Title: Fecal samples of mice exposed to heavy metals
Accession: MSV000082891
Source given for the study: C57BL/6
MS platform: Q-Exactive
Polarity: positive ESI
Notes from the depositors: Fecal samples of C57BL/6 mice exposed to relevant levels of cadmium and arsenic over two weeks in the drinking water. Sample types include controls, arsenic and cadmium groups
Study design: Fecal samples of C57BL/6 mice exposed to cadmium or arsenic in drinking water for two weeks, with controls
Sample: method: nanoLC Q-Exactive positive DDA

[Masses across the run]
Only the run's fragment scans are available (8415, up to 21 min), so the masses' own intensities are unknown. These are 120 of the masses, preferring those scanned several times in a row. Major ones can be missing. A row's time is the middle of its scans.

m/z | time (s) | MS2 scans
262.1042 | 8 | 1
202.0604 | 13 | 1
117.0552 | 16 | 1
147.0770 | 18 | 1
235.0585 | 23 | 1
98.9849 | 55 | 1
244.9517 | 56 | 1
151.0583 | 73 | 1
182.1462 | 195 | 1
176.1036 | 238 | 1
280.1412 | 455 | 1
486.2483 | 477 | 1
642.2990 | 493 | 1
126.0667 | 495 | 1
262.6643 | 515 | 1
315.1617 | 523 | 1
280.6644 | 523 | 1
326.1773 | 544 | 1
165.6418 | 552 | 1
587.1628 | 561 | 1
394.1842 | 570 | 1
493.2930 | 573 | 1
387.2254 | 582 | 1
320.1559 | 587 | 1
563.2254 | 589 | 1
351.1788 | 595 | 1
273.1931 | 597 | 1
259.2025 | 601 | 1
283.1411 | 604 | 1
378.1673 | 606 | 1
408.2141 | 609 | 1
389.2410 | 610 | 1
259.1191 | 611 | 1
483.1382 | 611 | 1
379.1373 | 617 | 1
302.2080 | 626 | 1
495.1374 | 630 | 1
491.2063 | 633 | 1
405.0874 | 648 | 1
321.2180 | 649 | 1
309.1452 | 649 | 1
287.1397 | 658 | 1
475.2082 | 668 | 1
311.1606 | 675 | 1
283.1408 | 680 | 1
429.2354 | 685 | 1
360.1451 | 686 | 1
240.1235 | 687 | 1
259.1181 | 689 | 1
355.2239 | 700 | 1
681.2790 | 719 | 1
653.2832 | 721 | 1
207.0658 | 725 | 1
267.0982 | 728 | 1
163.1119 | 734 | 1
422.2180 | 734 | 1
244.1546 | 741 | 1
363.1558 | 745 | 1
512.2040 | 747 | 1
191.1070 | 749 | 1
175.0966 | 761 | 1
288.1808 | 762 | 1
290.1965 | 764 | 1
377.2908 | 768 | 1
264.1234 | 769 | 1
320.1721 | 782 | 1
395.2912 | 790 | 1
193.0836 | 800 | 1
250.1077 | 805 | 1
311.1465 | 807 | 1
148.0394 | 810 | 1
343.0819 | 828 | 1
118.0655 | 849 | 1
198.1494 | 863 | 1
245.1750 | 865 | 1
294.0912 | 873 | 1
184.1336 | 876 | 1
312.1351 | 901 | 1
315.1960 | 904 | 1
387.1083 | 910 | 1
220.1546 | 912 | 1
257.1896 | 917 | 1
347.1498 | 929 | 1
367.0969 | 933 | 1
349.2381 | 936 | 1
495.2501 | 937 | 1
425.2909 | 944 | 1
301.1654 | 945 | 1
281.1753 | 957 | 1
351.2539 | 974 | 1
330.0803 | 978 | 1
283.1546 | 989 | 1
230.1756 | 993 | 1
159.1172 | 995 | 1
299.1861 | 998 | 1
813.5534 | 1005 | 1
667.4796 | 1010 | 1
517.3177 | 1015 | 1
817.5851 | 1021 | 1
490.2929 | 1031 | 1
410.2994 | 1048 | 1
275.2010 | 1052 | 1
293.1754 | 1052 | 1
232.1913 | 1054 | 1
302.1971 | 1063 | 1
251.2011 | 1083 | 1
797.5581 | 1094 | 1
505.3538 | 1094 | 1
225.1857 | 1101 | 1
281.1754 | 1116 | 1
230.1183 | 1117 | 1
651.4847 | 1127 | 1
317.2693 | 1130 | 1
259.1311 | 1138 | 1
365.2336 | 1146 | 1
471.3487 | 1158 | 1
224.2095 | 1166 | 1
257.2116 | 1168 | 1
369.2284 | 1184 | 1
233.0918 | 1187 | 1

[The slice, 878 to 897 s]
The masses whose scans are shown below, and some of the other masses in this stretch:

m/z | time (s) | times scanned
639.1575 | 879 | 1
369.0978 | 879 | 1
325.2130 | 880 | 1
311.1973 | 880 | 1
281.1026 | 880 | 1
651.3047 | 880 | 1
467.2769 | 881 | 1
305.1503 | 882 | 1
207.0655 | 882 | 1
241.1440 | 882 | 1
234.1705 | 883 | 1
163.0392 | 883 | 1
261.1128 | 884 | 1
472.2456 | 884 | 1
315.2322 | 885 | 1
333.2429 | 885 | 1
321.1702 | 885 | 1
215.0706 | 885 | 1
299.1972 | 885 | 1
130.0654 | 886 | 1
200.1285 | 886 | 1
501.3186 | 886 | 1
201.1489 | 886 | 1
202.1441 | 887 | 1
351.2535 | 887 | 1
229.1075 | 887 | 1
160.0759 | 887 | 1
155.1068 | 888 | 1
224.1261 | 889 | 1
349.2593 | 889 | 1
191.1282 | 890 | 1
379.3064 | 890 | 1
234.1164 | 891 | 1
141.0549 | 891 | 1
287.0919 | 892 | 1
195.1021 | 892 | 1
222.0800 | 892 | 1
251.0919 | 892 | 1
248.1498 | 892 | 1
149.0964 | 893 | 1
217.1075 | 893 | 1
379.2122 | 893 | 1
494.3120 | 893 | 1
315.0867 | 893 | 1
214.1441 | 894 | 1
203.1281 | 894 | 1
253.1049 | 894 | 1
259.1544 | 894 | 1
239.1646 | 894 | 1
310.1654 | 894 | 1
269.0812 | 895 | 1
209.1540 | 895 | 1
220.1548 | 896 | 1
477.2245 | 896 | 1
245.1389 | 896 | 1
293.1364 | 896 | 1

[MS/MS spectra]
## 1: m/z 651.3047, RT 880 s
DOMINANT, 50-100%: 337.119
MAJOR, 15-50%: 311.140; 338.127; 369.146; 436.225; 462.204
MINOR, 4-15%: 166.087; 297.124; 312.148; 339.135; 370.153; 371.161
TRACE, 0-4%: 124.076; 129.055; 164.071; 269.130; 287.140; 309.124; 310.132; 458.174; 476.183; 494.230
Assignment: Best ion formula, uncertain: C34H43N4O9+. Confidence 0.54.
Annotated peaks: 166.087 = C9H12NO2+; 297.124 = C17H17N2O3+; 311.140 = C18H19N2O3+; 337.119 = C19H17N2O4+; 338.127 = C19H18N2O4+•; 339.135 = C19H19N2O4+; 369.146 = C20H21N2O5+; 370.153 = C17H24NO8+; 371.161 = C20H23N2O5+; 436.225 = C25H30N3O4+; 462.204 = C26H28N3O5+

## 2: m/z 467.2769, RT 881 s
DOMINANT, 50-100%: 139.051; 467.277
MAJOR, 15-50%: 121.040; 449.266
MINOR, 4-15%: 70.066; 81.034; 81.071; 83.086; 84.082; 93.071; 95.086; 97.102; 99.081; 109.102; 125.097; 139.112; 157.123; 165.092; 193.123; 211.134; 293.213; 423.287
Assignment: Best ion formula, uncertain: C27H40NaO5+. Another ion of the same compound would help confirm this.

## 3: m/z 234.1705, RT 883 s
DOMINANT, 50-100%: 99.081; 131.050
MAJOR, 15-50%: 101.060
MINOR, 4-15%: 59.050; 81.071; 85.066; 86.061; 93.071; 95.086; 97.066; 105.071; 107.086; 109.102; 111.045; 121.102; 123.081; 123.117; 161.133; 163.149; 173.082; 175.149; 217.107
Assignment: Ion C11H24NO4+, likely [M+NH4]+ of C11H20O4; structure open. Confidence 0.88.
Annotated peaks: 59.050 = C3H7O+; 81.071 = C6H9+; 85.066 = C5H9O+; 93.071 = C7H9+; 95.086 = C7H11+; 97.066 = C6H9O+; 99.081 = C6H11O+; 101.060 = C5H9O2+; 105.071 = C8H9+; 107.086 = C8H11+; 109.102 = C8H13+; 111.045 = C6H7O2+; 121.102 = C9H13+; 123.081 = C8H11O+; 123.117 = C9H15+

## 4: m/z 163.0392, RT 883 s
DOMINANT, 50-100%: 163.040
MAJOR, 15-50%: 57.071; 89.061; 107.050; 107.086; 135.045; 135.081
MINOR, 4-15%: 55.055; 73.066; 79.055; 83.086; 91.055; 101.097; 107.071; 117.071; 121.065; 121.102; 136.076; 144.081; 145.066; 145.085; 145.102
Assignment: Ion C9H7O3+, likely [M+H]+ of C9H6O3; structure open.

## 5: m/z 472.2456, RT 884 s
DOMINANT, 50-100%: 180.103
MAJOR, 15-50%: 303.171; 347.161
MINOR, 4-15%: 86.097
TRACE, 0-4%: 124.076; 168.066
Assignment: Best ion formula, uncertain: C25H34N3O6+. This spectrum alone may not be enough to confirm it. Confidence 0.59.
Annotated peaks: 86.097 = C5H12N+; 180.103 = C10H14NO2+; 303.171 = C17H23N2O3+; 347.161 = C18H23N2O5+
Possible structures for C25H33N3O6 [M+H]+ (probability): O=C(C=Cc1ccc(O)c(O)c1)NCCCCNCCCNC(=O)CCc1ccc(O)c(O)c1: 10%; NCCCCN(CCCNC(=O)CCc1ccc(O)c(O)c1)C(=O)C=Cc1ccc(O)c(O)c1 (in silico): 3%; none of these: 87%

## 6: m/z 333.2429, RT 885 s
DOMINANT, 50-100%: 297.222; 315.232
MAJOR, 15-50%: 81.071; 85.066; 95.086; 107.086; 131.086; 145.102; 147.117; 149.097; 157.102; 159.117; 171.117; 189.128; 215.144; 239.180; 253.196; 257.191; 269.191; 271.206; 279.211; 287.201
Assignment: Ion C21H33O3+, likely [M+H]+ of C21H32O3; structure open. Confidence 0.85.
Annotated peaks: 81.071 = C6H9+; 85.066 = C5H9O+; 95.086 = C7H11+; 107.086 = C8H11+; 131.086 = C10H11+; 145.102 = C11H13+; 147.117 = C11H15+; 149.097 = C10H13O+; 157.102 = C12H13+; 159.117 = C12H15+; 171.117 = C13H15+; 189.128 = C13H17O+; 215.144 = C15H19O+; 239.180 = C18H23+; 253.196 = C19H25+; 257.191 = C18H25O+ (loss of C3H8O2); 269.191 = C19H25O+; 271.206 = C19H27O+ (loss of C2H6O2); 279.211 = C21H27+ (loss of 3 H2O); 287.201 = C19H27O2+ (loss of C2H6O); 297.222 = C21H29O+ (loss of 2 H2O)
Possible structures for C21H32O3 [M+H]+ (probability): Alfaxalone, CC(=O)C1CCC2C3CCC4CC(O)CCC4(C)C3C(=O)CC12C: 43%; CC(=O)C1CCC2C3CCC4CC(=O)CC(O)C4(C)C3CCC12C: 10%; CC(=O)C1CCC2C3CC(=O)C4CC(O)CCC4(C)C3CCC12C: 9%; 12-hydroxypregnane-3,20-dione, CC(=O)C1CCC2C3CCC4CC(=O)CCC4(C)C3CC(O)C12C: 9%; none of these: 29%

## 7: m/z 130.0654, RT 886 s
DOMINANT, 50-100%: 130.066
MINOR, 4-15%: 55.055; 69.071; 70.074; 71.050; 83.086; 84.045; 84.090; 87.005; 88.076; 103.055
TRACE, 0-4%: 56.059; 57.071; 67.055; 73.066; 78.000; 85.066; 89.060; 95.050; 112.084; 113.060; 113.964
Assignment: Best ion formula, uncertain: C9H8N+.

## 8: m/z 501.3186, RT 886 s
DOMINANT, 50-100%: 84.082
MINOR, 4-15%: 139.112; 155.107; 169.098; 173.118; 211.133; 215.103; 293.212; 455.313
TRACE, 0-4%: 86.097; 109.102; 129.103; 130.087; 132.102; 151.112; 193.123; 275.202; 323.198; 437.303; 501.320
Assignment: Losses from the precursor: CH2O2 to 455.313. Candidate ion formulas, none certain: C25H45N2O8+ 0.90. If right, neutral C25H44N2O8, [M+H]+. Under C25H45N2O8+: peaks explained: 455.313 C24H43N2O6+, 293.212 C18H29O3+, 215.103 C9H15N2O4+, 211.133 C12H19O3+, 173.118 C9H17O3+, 169.098 C8H13N2O2+, 155.107 C9H15O2+, 139.112 C9H15O+, 84.082 C5H10N+.

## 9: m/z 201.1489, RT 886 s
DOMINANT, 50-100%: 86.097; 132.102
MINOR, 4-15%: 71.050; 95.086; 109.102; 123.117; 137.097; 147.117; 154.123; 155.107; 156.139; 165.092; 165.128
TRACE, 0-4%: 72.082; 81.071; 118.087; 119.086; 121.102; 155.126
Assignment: Low-mass fragments fit 132.102 C6H14NO2+, 109.102 C8H13+, 95.086 C7H11+, 71.050 C4H7O+.

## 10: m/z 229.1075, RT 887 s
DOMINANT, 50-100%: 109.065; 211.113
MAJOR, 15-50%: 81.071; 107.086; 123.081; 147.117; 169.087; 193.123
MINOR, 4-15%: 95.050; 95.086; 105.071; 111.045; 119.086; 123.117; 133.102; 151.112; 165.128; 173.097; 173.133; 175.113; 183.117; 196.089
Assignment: Ion C11H17O5+, likely [M+H]+ of C11H16O5; structure open. Confidence 0.88.
Annotated peaks: 81.071 = C6H9+; 95.050 = C6H7O+; 95.086 = C7H11+; 105.071 = C8H9+; 107.086 = C8H11+; 109.065 = C7H9O+; 111.045 = C6H7O2+; 119.086 = C9H11+; 123.081 = C8H11O+; 123.117 = C9H15+; 133.102 = C10H13+ (loss of CH4O5); 151.112 = C10H15O+ (loss of CH2O4); 169.087 = C9H13O3+ (loss of C2H4O2)

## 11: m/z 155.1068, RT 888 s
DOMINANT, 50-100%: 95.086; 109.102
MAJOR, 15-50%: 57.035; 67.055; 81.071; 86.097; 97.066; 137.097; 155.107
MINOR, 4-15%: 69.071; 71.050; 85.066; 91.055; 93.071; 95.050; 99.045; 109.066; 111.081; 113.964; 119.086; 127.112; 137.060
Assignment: C9H14O2, seen as [M+H]+: FA 9:2.
Annotated peaks: 57.035 = C3H5O+ (loss of C6H10O); 67.055 = C5H7+ (loss of C4H8O2); 69.071 = C5H9+ (loss of C4H6O2); 71.050 = C4H7O+ (loss of C5H8O); 81.071 = C6H9+ (loss of C3H6O2); 85.066 = C5H9O+ (loss of C4H6O); 91.055 = C7H7+; 93.071 = C7H9+ (loss of C2H6O2); 95.050 = C6H7O+ (loss of C3H8O); 95.086 = C7H11+ (loss of C2H4O2); 97.066 = C6H9O+ (loss of C3H6O); 99.045 = C5H7O2+ (loss of C4H8); 109.066 = C7H9O+ (loss of C2H6O); 109.102 = C8H13+ (loss of CH2O2); 111.081 = C7H11O+ (loss of C2H4O); 119.086 = C9H11+ (loss of 2 H2O); 137.097 = C9H13O+ (loss of H2O); 155.107 = C9H15O2+ (precursor)

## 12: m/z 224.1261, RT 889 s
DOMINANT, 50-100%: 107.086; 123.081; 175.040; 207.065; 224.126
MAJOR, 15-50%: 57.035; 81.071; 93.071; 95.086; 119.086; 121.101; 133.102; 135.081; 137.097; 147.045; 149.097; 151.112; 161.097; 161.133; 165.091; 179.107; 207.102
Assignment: Ion C10H19NNaO3+, likely [M+Na]+ of C10H19NO3; structure open. Another ion of the same compound would help confirm this. Confidence 0.88.
Annotated peaks: 57.035 = C3H5O+; 81.071 = C6H9+; 93.071 = C7H9+; 95.086 = C7H11+; 107.086 = C8H11+; 119.086 = C9H11+; 121.101 = C9H13+; 123.081 = C8H11O+; 133.102 = C10H13+; 135.081 = C9H11O+; 137.097 = C9H13O+; 149.097 = C10H13O+; 151.112 = C10H15O+; 165.091 = C10H13O2+; 224.126 = C10H19NNaO3+ (precursor)

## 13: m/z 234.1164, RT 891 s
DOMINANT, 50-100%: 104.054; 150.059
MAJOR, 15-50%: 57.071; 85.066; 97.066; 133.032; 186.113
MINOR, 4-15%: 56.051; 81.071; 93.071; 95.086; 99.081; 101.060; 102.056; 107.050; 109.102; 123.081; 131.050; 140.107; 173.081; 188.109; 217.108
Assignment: Ion C10H20NO3S+, likely [M+H]+ of C10H19NO3S; structure open. Confidence 0.94. Likely class: Carboxylic acids and derivatives.
Annotated peaks: 56.051 = C3H6N+; 57.071 = C4H9+; 81.071 = C6H9+; 85.066 = C5H9O+; 93.071 = C7H9+; 95.086 = C7H11+; 97.066 = C6H9O+; 99.081 = C6H11O+; 101.060 = C5H9O2+; 102.056 = C4H8NO2+; 104.054 = C4H10NS+; 107.050 = C7H7O+; 109.102 = C8H13+; 123.081 = C8H11O+; 133.032 = C5H9O2S+; 140.107 = C8H14NO+ (loss of C2H6O2S); 150.059 = C5H12NO2S+ (loss of C5H8O); 186.113 = C9H16NO3+ (loss of CH4S)

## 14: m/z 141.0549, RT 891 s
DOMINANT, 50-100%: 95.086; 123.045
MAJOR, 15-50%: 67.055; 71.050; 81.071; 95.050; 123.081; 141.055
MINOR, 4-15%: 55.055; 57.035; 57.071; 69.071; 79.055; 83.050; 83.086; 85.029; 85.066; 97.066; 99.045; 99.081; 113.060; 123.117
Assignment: Composition C7H9O3+; not identified further. Confidence 1.00.
Annotated peaks: 55.055 = C4H7+ (loss of C3H2O3); 57.035 = C3H5O+ (loss of C4H4O2); 57.071 = C4H9+ (loss of C3O3); 67.055 = C5H7+ (loss of C2H2O3); 69.071 = C5H9+ (loss of C2O3); 71.050 = C4H7O+ (loss of C3H2O2); 79.055 = C6H7+ (loss of CH2O3); 83.050 = C5H7O+ (loss of C2H2O2); 85.029 = C4H5O2+ (loss of C3H4O); 85.066 = C5H9O+ (loss of C2O2); 95.050 = C6H7O+ (loss of CH2O2); 97.066 = C6H9O+ (loss of CO2); 99.045 = C5H7O2+ (loss of C2H2O); 113.060 = C6H9O2+ (loss of CO); 123.045 = C7H7O2+ (loss of H2O); 141.055 = C7H9O3+ (precursor)

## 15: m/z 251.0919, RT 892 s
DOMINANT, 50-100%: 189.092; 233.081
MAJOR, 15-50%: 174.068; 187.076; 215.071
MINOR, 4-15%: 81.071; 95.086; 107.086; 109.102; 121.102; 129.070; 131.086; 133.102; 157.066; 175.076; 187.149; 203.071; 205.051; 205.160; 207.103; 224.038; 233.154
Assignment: Ion C13H15O5+, likely [M+H]+ of C13H14O5; structure open. Confidence 0.97.
Annotated peaks: 81.071 = C6H9+; 95.086 = C7H11+; 107.086 = C8H11+; 121.102 = C9H13+; 129.070 = C10H9+; 131.086 = C10H11+; 133.102 = C10H13+; 157.066 = C11H9O+ (loss of C2H6O4); 174.068 = C11H10O2+•; 175.076 = C11H11O2+ (loss of C2H4O3); 187.076 = C12H11O2+ (loss of CH2O2 + H2O); 189.092 = C12H13O2+ (loss of CH2O3); 203.071 = C12H11O3+ (loss of CH4O2); 205.051 = C11H9O4+ (loss of C2H6O); 207.103 = C12H15O3+ (loss of CO2); 215.071 = C13H11O3+ (loss of 2 H2O); 233.081 = C13H13O4+ (loss of H2O)

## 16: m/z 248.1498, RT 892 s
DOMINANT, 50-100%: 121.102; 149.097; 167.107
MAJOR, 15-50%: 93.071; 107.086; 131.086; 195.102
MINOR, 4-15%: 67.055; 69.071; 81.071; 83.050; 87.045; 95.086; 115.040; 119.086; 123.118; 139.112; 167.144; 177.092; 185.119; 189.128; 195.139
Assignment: Ion C11H22NO5+, likely [M+NH4]+ of C11H18O5; structure open. Confidence 0.98.
Annotated peaks: 67.055 = C5H7+; 69.071 = C5H9+; 81.071 = C6H9+; 83.050 = C5H7O+; 87.045 = C4H7O2+; 93.071 = C7H9+; 95.086 = C7H11+; 107.086 = C8H11+; 115.040 = C5H7O3+; 119.086 = C9H11+; 121.102 = C9H13+; 123.118 = C9H15+; 131.086 = C10H11+; 139.112 = C9H15O+; 149.097 = C10H13O+; 167.107 = C10H15O2+; 177.092 = C11H13O2+; 185.119 = C10H17O3+ (loss of CH5NO2); 195.102 = C11H15O3+ (loss of 2 H2O + NH3)

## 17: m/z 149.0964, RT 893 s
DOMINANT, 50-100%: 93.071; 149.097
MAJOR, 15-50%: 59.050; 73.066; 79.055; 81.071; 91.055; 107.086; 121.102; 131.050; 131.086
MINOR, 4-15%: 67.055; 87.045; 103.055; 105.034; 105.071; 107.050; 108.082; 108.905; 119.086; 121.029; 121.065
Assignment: Composition C10H13O+; not identified further. Confidence 1.00.
Annotated peaks: 59.050 = C3H7O+ (loss of C7H6); 67.055 = C5H7+ (loss of C5H6O); 73.066 = C4H9O+ (loss of C6H4); 79.055 = C6H7+ (loss of C4H6O); 81.071 = C6H9+ (loss of C4H4O); 91.055 = C7H7+ (loss of C3H6O); 93.071 = C7H9+ (loss of C3H4O); 103.055 = C8H7+ (loss of C2H6O); 105.034 = C7H5O+ (loss of C3H8); 105.071 = C8H9+ (loss of C2H4O); 107.050 = C7H7O+ (loss of C3H6); 107.086 = C8H11+ (loss of C2H2O); 119.086 = C9H11+ (loss of CH2O); 121.065 = C8H9O+ (loss of C2H4); 121.102 = C9H13+ (loss of CO); 131.086 = C10H11+ (loss of H2O); 149.097 = C10H13O+ (precursor)

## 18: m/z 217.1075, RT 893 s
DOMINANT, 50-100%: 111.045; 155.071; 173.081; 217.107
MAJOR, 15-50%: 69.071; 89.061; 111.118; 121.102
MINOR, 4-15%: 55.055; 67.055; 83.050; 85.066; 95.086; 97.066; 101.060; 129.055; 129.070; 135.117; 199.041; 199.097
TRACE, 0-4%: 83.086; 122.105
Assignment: Composition C10H17O5+; not identified further. Confidence 0.93.
Annotated peaks: 55.055 = C4H7+; 67.055 = C5H7+; 69.071 = C5H9+; 83.050 = C5H7O+; 85.066 = C5H9O+; 89.061 = C4H9O2+; 95.086 = C7H11+; 97.066 = C6H9O+; 101.060 = C5H9O2+; 111.045 = C6H7O2+; 111.118 = C8H15+; 121.102 = C9H13+ (loss of CH4O5); 129.055 = C6H9O3+ (loss of C4H8O2); 155.071 = C8H11O3+ (loss of C2H6O2); 173.081 = C8H13O4+ (loss of C2H4O); 199.097 = C10H15O4+ (loss of H2O); 217.107 = C10H17O5+ (precursor)

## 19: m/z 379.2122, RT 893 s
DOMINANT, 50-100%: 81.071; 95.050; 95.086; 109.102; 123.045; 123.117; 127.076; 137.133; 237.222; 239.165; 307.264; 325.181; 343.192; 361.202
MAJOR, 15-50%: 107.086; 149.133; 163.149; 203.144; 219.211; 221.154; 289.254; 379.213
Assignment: C21H31O6+ fits the precursor's mass; [M+H]+ of C21H30O6. Structure not assigned.
Annotated peaks: 81.071 = C6H9+; 95.050 = C6H7O+; 95.086 = C7H11+; 107.086 = C8H11+; 109.102 = C8H13+; 123.045 = C7H7O2+; 123.117 = C9H15+; 127.076 = C7H11O2+; 137.133 = C10H17+; 149.133 = C11H17+; 163.149 = C12H19+; 203.144 = C14H19O+; 219.211 = C16H27+; 221.154 = C14H21O2+; 239.165 = C14H23O3+; 325.181 = C21H25O3+ (loss of 3 H2O); 343.192 = C21H27O4+ (loss of 2 H2O); 361.202 = C21H29O5+ (loss of H2O); 379.213 = C21H31O6+ (precursor)

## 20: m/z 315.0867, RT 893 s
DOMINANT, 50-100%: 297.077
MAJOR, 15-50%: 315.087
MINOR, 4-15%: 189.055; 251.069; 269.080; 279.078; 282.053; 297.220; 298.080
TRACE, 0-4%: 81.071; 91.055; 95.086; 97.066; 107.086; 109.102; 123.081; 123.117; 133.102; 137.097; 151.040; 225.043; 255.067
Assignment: Ion C17H15O6+, likely [M+H]+ of C17H14O6; structure open. Confidence 0.86.
Annotated peaks: 189.055 = C11H9O3+; 282.053 = C16H10O5+•; 297.077 = C17H13O5+ (loss of H2O); 315.087 = C17H15O6+ (precursor)

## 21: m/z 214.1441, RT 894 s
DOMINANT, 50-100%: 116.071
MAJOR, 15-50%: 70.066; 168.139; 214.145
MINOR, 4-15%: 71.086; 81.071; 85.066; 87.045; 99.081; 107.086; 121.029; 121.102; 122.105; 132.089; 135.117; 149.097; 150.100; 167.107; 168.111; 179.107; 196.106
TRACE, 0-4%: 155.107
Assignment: Ion C11H20NO3+, likely [M+H]+ of C11H19NO3; structure open. Confidence 0.99.
Annotated peaks: 70.066 = C4H8N+; 71.086 = C5H11+; 81.071 = C6H9+; 85.066 = C5H9O+; 87.045 = C4H7O2+; 99.081 = C6H11O+; 107.086 = C8H11+; 116.071 = C5H10NO2+ (loss of C6H10O); 121.102 = C9H13+ (loss of C2H7NO3); 135.117 = C10H15+ (loss of CH5NO3); 149.097 = C10H13O+; 167.107 = C10H15O2+ (loss of CH5NO); 168.139 = C10H18NO+ (loss of CH2O2); 179.107 = C11H15O2+ (loss of H2O + NH3); 214.145 = C11H20NO3+ (precursor)

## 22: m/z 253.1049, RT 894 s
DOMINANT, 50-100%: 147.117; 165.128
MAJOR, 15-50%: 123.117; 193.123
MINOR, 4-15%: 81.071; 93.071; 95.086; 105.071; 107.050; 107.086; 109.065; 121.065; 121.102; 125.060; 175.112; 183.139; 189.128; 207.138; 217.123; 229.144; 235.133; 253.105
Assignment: Elutes with scan 16, and together they fit one molecule, C11H18O5, as [M+NH4]+ there and [M+Na]+ here. The ion is then C11H18NaO5+.
Annotated peaks: 81.071 = C6H9+; 93.071 = C7H9+; 95.086 = C7H11+; 105.071 = C8H9+; 107.050 = C7H7O+; 107.086 = C8H11+; 109.065 = C7H9O+; 121.065 = C8H9O+; 121.102 = C9H13+; 123.117 = C9H15+; 125.060 = C7H9O2+; 253.105 = C11H18NaO5+ (precursor)

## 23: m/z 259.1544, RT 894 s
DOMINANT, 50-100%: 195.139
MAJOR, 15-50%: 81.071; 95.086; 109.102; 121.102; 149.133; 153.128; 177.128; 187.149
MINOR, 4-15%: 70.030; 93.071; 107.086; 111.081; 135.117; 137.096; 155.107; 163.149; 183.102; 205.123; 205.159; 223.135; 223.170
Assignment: Best ion formula, uncertain: C13H23O5+. Confidence 0.81.
Annotated peaks: 81.071 = C6H9+; 93.071 = C7H9+; 95.086 = C7H11+; 107.086 = C8H11+; 109.102 = C8H13+; 111.081 = C7H11O+; 121.102 = C9H13+; 135.117 = C10H15+; 137.096 = C9H13O+; 149.133 = C11H17+; 153.128 = C10H17O+; 155.107 = C9H15O2+; 163.149 = C12H19+ (loss of CH4O5); 177.128 = C12H17O+; 183.102 = C10H15O3+ (loss of C3H8O2); 195.139 = C12H19O2+ (loss of CH2O2 + H2O); 205.123 = C13H17O2+ (loss of 3 H2O); 223.135 = C13H19O3+ (loss of 2 H2O)

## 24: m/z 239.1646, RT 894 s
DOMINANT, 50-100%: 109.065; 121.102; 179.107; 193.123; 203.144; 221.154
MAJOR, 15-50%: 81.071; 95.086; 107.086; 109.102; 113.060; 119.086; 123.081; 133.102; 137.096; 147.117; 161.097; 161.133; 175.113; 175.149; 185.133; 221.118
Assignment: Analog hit: 7-methylidene-10-oxo-4-propan-2-ylundec-5-enoic acid | C=C(C=CC(CCC(=O)O)C(C)C)CCC(C)=O | [M+H]+ | delta -14.0157 | -CH2. Likely C14H22O3, observed as [M+H]+. Treat the relationship as a lead only.
Annotated peaks: 81.071 = C6H9+; 95.086 = C7H11+; 107.086 = C8H11+; 109.065 = C7H9O+; 109.102 = C8H13+; 113.060 = C6H9O2+; 119.086 = C9H11+; 121.102 = C9H13+; 123.081 = C8H11O+; 133.102 = C10H13+; 137.096 = C9H13O+; 147.117 = C11H15+ (loss of C3H8O3); 161.097 = C11H13O+; 161.133 = C12H17+ (loss of C2H6O3); 175.113 = C12H15O+; 175.149 = C13H19+ (loss of CH2O2 + H2O); 179.107 = C11H15O2+ (loss of C3H8O); 185.133 = C14H17+ (loss of 3 H2O); 203.144 = C14H19O+ (loss of 2 H2O); 221.154 = C14H21O2+ (loss of H2O)

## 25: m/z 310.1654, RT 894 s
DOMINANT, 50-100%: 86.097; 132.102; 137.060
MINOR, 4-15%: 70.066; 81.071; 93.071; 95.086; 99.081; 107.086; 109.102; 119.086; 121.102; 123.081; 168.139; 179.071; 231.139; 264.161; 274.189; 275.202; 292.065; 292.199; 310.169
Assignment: Composition C16H24NO5+; not identified further. Confidence 1.00. Likely class: Carboxylic acids and derivatives.
Annotated peaks: 70.066 = C4H8N+; 81.071 = C6H9+; 86.097 = C5H12N+; 93.071 = C7H9+; 95.086 = C7H11+; 99.081 = C6H11O+; 107.086 = C8H11+; 109.102 = C8H13+; 119.086 = C9H11+; 121.102 = C9H13+; 123.081 = C8H11O+; 132.102 = C6H14NO2+; 137.060 = C8H9O2+; 168.139 = C10H18NO+; 179.071 = C10H11O3+; 231.139 = C15H19O2+ (loss of CH5NO3); 264.161 = C15H22NO3+ (loss of CH2O2); 310.169 = C16H24NO5+ (precursor)

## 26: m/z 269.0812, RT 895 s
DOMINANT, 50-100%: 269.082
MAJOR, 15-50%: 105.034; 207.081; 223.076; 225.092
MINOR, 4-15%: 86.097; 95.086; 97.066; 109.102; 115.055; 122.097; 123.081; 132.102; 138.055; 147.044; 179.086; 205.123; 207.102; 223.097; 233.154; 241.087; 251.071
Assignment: Losses from the precursor: H2O to 251.071, CO to 241.087, CO2 to 225.092, CH2O2 to 223.076. Low-mass fragments fit 132.102 C6H14NO2+, 122.097 C8H12N+, 115.055 C9H7+, 97.066 C6H9O+, 95.086 C7H11+, 86.097 C5H12N+. Candidate ion formulas, none certain: C8H17N2O6S+ 0.08.

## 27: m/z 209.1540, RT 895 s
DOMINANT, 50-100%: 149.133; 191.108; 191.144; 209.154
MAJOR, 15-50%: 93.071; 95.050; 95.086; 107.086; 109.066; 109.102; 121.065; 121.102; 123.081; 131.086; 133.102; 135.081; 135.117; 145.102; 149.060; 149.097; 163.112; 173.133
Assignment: Composition C13H21O2+; not identified further. Confidence 1.00.
Annotated peaks: 93.071 = C7H9+; 95.050 = C6H7O+; 95.086 = C7H11+; 107.086 = C8H11+; 109.066 = C7H9O+; 109.102 = C8H13+; 121.065 = C8H9O+ (loss of C5H12O); 121.102 = C9H13+ (loss of C4H8O2); 123.081 = C8H11O+ (loss of C5H10O); 131.086 = C10H11+; 133.102 = C10H13+ (loss of C3H8O2); 135.081 = C9H11O+ (loss of C4H10O); 135.117 = C10H15+ (loss of C3H6O2); 145.102 = C11H13+; 149.097 = C10H13O+ (loss of C3H8O); 149.133 = C11H17+ (loss of C2H4O2); 163.112 = C11H15O+ (loss of C2H6O); 173.133 = C13H17+ (loss of 2 H2O); 191.144 = C13H19O+ (loss of H2O); 209.154 = C13H21O2+ (precursor)
Possible structures for C13H20O2 [M+H]+ (probability): CC(=O)C=CC12OC1(C)CCCC2(C)C: 11%; 3,3,5-trimethyl-4-[(E)-3-oxobut-1-enyl]cyclohexan-1-one, CC(=O)C=CC1C(C)CC(=O)CC1(C)C: 3%; none of these: 86%

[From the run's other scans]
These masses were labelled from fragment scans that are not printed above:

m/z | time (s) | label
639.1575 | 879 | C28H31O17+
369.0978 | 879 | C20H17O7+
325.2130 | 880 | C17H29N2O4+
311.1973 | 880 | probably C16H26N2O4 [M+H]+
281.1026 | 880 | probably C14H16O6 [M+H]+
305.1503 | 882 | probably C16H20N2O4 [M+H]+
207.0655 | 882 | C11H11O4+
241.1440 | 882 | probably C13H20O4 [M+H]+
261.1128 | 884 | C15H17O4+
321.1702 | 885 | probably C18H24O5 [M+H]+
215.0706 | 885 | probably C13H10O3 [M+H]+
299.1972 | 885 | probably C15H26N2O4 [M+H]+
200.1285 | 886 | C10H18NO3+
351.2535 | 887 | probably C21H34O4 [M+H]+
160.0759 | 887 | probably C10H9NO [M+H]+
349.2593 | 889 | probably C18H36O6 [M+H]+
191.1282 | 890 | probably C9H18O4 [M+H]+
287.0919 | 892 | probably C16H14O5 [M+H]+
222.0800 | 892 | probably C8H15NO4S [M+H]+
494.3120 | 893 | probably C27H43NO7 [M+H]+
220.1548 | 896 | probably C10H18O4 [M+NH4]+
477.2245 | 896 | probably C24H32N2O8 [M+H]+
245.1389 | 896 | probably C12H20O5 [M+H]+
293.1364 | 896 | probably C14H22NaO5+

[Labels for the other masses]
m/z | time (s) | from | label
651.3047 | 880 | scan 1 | tentatively C34H43N4O9+
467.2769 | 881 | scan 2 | tentatively C27H40NaO5+
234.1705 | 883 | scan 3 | probably C11H20O4 [M+NH4]+
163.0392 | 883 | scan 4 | probably C9H6O3 [M+H]+
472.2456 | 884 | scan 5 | tentatively C25H34N3O6+
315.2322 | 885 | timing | probably [M+H-2H2O]+ of the molecule that gives 351.2535 (C21H34O4)
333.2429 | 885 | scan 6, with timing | probably [M+H-H2O]+ of the molecule that gives 351.2535 (C21H34O4)
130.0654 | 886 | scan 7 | tentatively C9H8N+
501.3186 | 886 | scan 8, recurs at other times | no label (perhaps background, or a peak's tail)
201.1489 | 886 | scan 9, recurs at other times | no label (perhaps background, or a peak's tail)
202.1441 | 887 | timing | probably [M+H]+ of the molecule that gives 224.1261 (C10H19NO3)
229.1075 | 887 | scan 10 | probably C11H16O5 [M+H]+
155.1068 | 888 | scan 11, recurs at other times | putatively FA 9:2, C9H14O2 [M+H]+ (perhaps background, or a peak's tail)
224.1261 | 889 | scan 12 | probably C10H19NO3 [M+Na]+
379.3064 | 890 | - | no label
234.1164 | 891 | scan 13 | probably C10H19NO3S [M+H]+
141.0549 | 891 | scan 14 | C7H9O3+
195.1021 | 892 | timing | probably [M+H-2H2O]+ of the molecule that gives 248.1498 (C11H18O5)
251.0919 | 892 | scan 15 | probably C13H14O5 [M+H]+
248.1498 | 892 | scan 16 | probably C11H18O5 [M+NH4]+
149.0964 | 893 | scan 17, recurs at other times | C10H13O+ (perhaps background, or a peak's tail)
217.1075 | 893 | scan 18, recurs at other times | C10H17O5+ (perhaps background, or a peak's tail)
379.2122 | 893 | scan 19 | probably C21H30O6 [M+H]+
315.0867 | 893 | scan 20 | probably C17H14O6 [M+H]+
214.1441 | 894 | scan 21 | probably C11H19NO3 [M+H]+
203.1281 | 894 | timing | probably [M+H]+ of the molecule that gives 220.1548 (C10H18O4)
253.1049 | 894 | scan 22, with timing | probably [M+Na]+ of the molecule that gives 248.1498 (C11H18O5)
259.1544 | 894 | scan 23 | tentatively C13H23O5+
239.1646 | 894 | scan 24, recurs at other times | probably C14H22O3 [M+H]+ (perhaps background, or a peak's tail)
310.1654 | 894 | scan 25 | C16H24NO5+
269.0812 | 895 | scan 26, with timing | probably [M+H-H2O]+ of the molecule that gives 287.0919 (C16H14O5)
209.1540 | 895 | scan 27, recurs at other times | C13H21O2+ (perhaps background, or a peak's tail)

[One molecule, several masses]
- At 887 s, 3 masses probably come from one molecule, C21H34O4: 351.2535 [M+H]+, 333.2429 [M+H-H2O]+ and 315.2322 [M+H-2H2O]+.
- At 889 s, 2 masses probably come from one molecule, C10H19NO3: 224.1261 [M+Na]+ and 202.1441 [M+H]+.
- At 892 s, 2 masses probably come from one molecule, C16H14O5: 287.0919 [M+H]+ and 269.0812 [M+H-H2O]+.
- At 892 s, 3 masses probably come from one molecule, C11H18O5: 248.1498 [M+NH4]+, 253.1049 [M+Na]+ and 195.1021 [M+H-2H2O]+.
- At 896 s, 2 masses probably come from one molecule, C10H18O4: 220.1548 [M+NH4]+ and 203.1281 [M+H]+.